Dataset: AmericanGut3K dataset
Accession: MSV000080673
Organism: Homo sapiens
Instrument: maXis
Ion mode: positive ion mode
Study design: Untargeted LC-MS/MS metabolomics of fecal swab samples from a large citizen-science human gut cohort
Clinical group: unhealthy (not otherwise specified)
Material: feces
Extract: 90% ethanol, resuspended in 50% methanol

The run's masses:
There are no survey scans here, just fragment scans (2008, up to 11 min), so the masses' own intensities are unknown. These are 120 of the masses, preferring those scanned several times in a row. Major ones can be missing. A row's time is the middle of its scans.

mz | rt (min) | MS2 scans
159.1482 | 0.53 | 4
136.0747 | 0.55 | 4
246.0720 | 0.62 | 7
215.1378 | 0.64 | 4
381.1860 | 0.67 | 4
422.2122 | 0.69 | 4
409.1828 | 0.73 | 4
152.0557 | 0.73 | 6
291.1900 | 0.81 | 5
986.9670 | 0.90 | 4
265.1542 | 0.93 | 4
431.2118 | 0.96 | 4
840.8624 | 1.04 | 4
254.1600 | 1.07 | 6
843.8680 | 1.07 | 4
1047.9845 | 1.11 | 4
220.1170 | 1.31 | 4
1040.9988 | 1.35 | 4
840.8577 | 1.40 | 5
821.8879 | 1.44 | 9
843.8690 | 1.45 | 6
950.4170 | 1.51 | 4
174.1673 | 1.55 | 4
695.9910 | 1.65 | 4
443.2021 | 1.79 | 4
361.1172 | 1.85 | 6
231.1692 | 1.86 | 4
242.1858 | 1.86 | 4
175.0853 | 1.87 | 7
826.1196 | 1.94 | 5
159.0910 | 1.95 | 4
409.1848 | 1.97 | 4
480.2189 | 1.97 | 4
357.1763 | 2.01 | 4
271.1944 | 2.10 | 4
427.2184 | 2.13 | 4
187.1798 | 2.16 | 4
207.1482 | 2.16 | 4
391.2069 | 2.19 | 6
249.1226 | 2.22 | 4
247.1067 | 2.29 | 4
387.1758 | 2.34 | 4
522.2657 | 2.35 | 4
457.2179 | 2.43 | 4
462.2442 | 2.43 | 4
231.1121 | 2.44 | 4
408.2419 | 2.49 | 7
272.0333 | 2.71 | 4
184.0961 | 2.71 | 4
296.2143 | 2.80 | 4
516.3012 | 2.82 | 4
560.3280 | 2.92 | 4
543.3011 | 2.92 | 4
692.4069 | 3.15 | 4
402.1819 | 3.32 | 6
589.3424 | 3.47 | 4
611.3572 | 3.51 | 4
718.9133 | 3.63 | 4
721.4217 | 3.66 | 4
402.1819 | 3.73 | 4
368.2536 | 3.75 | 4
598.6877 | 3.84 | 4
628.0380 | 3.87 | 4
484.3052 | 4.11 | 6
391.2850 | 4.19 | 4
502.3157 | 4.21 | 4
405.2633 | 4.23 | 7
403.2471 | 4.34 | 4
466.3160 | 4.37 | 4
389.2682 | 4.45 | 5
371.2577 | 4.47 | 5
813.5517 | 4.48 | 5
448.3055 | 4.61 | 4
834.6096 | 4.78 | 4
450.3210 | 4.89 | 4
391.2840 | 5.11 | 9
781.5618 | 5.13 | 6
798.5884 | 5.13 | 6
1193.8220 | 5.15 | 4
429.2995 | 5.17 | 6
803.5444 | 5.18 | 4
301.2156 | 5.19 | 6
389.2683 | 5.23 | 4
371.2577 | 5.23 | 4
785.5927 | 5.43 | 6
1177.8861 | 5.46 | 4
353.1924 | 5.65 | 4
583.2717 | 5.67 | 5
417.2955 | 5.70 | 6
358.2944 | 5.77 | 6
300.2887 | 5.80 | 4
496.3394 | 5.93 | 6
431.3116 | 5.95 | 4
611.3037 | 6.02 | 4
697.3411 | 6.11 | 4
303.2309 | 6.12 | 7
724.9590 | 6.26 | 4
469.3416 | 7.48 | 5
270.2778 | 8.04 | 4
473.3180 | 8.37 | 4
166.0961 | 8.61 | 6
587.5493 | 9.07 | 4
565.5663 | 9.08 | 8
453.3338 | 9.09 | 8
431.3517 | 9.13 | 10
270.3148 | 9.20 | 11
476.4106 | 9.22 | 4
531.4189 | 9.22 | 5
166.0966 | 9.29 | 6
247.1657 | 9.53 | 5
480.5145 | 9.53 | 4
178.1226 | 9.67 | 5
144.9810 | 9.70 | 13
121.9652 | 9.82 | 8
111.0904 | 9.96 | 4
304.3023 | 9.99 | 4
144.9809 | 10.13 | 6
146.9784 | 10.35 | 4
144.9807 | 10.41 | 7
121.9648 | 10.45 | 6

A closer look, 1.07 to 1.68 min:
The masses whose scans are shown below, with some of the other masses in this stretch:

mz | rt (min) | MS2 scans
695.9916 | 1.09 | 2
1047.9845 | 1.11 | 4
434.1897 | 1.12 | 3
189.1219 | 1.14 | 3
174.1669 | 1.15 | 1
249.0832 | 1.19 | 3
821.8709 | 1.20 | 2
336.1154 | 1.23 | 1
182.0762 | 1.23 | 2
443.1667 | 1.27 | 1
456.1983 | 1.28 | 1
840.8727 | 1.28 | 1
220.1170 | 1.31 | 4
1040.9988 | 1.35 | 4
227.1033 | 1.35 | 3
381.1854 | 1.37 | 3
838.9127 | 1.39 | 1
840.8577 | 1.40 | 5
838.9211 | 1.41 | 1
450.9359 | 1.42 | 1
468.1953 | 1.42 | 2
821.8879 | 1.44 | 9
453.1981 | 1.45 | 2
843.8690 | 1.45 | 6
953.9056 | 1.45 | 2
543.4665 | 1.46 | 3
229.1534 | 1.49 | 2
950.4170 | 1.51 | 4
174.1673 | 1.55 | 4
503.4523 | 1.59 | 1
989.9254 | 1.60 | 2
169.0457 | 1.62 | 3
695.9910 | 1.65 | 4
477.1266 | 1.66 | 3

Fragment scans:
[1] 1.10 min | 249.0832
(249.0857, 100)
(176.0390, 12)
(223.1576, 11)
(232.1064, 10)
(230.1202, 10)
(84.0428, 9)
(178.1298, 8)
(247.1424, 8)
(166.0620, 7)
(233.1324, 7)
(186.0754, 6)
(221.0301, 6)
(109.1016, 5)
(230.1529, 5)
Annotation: Ion formula C10H14N2NaO4+; adduct and structure open. This ion alone may not settle the call.

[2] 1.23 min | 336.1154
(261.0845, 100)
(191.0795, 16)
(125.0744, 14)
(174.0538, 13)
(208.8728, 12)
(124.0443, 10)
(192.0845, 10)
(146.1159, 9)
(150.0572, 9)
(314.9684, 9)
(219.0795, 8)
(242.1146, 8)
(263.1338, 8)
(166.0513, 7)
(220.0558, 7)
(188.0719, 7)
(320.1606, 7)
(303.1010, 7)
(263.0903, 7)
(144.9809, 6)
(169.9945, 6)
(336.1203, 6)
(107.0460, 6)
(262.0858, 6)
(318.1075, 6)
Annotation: Losses from the precursor: C2H5NO2 to 261.0845. Formula candidates: C16H19FN3O2S+, score 0.83. The first would be C16H18FN3O2S as [M+H]+. If C16H19FN3O2S+: peaks explained: 318.1075 C16H17FN3OS+, 261.0845 C14H14FN2S+, 242.1146 C15H16NO2+, 219.0795 C13H12FO2+, 191.0795 C10H11N2O2+, 188.0719 C8H14NO2S+, 174.0538 C10H8NO2+, 150.0572 C5H12NO2S+, 125.0744 C8H10F+. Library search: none.

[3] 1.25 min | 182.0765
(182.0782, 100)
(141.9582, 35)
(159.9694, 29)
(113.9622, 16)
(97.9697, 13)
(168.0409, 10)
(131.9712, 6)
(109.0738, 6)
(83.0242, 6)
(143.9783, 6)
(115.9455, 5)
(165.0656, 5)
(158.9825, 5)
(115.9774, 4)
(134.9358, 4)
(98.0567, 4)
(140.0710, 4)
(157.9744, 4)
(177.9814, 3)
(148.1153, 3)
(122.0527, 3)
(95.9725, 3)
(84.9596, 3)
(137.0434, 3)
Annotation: Reads as inorganic or metal-containing ion.

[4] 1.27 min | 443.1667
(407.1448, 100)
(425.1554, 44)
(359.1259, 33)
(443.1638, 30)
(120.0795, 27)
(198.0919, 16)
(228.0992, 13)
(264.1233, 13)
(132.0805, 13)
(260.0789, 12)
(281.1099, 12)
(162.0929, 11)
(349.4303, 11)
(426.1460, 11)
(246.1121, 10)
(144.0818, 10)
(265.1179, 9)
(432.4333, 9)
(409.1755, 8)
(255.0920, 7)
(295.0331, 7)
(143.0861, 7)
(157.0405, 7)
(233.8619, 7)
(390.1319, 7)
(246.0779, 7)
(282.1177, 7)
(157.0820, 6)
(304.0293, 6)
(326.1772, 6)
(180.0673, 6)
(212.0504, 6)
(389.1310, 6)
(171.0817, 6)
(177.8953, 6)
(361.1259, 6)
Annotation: Losses from the precursor: H2O to 425.1554, 2 H2O to 407.1448, C6H10O5 to 281.1099. By mass alone: 132.0805 C9H10N+. Formula candidates: C20H31N2O5S2+, score 0.13. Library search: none.

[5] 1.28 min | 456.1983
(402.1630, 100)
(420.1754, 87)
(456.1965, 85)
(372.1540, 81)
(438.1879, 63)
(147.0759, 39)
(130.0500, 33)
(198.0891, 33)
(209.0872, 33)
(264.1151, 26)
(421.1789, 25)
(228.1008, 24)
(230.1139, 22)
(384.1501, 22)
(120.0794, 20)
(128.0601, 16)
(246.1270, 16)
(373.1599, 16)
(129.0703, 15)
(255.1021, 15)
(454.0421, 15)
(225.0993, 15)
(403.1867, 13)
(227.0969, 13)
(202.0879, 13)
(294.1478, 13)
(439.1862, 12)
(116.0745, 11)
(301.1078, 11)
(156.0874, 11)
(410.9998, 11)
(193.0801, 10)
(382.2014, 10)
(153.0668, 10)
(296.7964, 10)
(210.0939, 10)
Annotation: Losses from the precursor: H2O to 438.1879, 2 H2O to 420.1754, 3 H2O to 402.1630, C6H10O5 to 294.1478. Formula candidates: C23H31NNaO7+, score 0.46; C20H30N3O9+, score 0.12. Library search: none.

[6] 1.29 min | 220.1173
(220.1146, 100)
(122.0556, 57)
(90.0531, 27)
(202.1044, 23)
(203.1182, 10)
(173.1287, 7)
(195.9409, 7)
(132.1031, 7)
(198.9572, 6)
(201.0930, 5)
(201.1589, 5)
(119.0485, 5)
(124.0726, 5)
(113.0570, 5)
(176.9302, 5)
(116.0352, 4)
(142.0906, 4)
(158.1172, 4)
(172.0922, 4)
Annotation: [M+H]+ of C9H17NO5; best candidate, uncertain: pantothenic acid, CC(C)(CO)C(O)C(=O)NCCC(=O)O. This scan alone may not settle the call.
Peak formulas, by exact mass:
  90.0531 C3H8NO2+
  116.0352 C4H6NO3+
  119.0485 C8H7O+
  158.1172 C8H16NO2+ loss of CH2O3
  202.1044 C9H16NO4+ loss of H2O
  220.1146 precursor
Chance of each structure for C9H17NO5 [M+H]+:
  pantothenic acid, CC(C)(CO)C(O)C(=O)NCCC(=O)O (0.52)
  none of these (0.48)

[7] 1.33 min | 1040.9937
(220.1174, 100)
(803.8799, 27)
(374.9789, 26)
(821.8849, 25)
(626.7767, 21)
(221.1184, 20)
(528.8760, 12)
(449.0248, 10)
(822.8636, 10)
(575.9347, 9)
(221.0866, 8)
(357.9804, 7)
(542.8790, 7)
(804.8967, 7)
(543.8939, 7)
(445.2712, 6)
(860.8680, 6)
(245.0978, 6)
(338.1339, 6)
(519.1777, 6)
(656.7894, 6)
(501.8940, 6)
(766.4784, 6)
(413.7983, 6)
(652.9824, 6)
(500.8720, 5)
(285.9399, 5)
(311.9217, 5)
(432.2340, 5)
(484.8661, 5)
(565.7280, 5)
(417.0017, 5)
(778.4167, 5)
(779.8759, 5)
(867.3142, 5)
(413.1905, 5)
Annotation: Tentative composition C68H130NO5+.
Peak formulas, by exact mass:
  220.1174 C9H18NO5+
  821.8849 C59H113+
  822.8636 C54H112NO3+
  860.8680 C57H114NO3+

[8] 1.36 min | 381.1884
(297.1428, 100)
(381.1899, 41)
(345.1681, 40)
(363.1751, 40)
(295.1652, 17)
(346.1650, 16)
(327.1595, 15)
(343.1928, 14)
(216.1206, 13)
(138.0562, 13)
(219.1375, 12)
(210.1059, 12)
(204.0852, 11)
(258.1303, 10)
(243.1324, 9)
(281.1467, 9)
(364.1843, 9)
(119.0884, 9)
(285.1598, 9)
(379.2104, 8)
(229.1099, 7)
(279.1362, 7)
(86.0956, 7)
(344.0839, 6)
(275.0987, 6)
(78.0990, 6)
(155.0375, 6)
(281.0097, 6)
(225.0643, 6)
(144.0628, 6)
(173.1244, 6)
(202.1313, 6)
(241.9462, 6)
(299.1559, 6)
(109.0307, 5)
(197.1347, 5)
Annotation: Tentative composition C18H30NaO7+. This spectrum alone may not be enough to confirm it.
Peak formulas, by exact mass:
  219.1375 C14H19O2+
  243.1324 C14H20NaO2+
  363.1751 C18H28NaO6+ loss of H2O
  381.1899 precursor

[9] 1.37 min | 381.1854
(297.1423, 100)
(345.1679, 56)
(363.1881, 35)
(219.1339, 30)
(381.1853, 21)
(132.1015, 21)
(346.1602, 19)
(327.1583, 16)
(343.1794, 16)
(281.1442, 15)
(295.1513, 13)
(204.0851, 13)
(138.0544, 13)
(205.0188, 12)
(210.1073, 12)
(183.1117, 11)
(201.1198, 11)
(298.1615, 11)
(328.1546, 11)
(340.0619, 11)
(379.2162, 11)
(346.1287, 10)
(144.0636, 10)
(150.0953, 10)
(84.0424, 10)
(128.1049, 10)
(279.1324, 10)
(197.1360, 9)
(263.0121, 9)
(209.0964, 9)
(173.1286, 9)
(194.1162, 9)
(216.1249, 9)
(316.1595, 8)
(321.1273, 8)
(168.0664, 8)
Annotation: Tentative composition C18H30NaO7+. This spectrum alone may not be enough to confirm it.

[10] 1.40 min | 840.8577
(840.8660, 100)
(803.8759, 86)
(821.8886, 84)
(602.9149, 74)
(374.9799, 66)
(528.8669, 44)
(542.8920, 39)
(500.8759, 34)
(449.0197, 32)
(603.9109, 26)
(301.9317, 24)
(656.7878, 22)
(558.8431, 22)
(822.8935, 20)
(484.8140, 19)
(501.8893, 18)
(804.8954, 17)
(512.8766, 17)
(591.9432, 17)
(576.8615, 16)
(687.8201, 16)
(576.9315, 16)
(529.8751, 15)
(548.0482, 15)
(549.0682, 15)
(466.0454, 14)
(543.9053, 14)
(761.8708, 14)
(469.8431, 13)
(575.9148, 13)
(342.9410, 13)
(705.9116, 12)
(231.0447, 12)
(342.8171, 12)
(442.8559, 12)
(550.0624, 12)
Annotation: No confident formula. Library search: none.

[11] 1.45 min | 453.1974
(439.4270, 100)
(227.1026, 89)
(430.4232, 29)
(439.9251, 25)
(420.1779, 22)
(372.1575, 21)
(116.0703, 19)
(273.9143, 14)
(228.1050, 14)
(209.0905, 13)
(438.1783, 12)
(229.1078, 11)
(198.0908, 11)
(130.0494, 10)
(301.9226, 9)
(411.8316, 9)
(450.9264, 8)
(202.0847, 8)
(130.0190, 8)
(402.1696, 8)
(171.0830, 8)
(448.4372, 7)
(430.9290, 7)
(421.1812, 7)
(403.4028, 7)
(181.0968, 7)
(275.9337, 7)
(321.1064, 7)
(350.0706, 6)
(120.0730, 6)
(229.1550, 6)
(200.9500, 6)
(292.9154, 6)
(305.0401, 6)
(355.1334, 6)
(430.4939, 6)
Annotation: The ion at 227.1026 would be the monomer if this is a proton-bound dimer. By mass alone: 116.0703 C5H10NO2+. No confident formula. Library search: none.

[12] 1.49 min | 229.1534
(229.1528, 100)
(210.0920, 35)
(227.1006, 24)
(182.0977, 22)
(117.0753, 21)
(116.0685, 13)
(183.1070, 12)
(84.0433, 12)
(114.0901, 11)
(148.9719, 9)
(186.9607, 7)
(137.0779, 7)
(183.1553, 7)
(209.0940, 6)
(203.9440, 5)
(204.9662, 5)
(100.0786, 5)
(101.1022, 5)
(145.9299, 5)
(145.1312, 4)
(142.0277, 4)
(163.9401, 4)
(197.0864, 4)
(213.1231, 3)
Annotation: Tentative composition C11H21N2O3+. This scan alone may not settle the call.

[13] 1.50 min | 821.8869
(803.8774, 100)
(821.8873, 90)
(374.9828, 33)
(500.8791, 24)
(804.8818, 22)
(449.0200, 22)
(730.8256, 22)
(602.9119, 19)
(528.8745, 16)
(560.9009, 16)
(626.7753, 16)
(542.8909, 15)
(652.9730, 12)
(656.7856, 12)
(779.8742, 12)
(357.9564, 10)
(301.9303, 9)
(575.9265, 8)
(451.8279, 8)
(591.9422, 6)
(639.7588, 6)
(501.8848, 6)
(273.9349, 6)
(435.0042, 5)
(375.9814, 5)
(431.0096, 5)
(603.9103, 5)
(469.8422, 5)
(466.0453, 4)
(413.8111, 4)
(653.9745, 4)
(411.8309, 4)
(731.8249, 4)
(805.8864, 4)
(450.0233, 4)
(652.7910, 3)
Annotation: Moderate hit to Iohexol, CC(=O)N(CC(O)CO)c1c(I)c(C(=O)NCC(O)CO)c(I)c(C(=O)NCC(O)CO)c1I; C19H26I3N3O9 as [M+H]+. The formula is firmer than the structure. Class: Benzenoids / Benzene and substituted derivatives.

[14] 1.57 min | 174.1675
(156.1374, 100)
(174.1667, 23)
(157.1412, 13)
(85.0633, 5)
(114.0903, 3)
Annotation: Tentative composition C9H21N2O+. The selected precursor is its M+1 isotope peak.

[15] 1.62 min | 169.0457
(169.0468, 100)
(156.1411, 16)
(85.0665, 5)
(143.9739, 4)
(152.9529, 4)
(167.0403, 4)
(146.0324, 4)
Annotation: Tentative composition C6H10NaO4+. This ion alone may not settle the call.

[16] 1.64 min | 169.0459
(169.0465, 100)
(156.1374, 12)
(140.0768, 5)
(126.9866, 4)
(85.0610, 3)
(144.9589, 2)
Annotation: Tentative composition C6H10NaO4+. This ion alone may not settle the call.

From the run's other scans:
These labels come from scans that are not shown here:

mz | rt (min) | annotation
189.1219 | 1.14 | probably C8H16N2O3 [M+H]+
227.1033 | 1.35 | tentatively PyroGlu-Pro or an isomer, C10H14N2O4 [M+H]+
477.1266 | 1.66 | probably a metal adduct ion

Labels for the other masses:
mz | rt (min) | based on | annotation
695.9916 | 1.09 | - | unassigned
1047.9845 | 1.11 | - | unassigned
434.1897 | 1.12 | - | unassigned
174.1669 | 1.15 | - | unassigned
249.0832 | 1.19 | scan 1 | probably C10H14N2NaO4+
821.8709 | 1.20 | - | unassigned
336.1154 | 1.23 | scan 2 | unassigned
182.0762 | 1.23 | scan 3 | probably an inorganic or metal-containing ion
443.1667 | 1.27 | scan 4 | unassigned
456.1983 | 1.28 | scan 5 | unassigned
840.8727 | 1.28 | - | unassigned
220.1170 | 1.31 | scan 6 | tentatively pantothenic acid, C9H17NO5 [M+H]+
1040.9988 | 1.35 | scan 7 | tentatively C68H130NO5+
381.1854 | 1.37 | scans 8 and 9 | tentatively C18H30NaO7+
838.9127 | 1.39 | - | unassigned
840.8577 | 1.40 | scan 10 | unassigned
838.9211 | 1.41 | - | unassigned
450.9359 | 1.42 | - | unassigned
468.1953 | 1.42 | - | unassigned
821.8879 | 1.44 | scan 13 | tentatively Iohexol or an isomer, C19H26I3N3O9 [M+H]+
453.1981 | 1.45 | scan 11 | unassigned
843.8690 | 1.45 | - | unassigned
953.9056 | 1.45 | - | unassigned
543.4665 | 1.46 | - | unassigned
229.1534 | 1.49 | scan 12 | tentatively C11H21N2O3+
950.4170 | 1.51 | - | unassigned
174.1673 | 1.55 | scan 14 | perhaps an isotope peak of C9H21N2O+
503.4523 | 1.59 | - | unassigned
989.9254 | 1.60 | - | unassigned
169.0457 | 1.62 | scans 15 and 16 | tentatively C6H10NaO4+
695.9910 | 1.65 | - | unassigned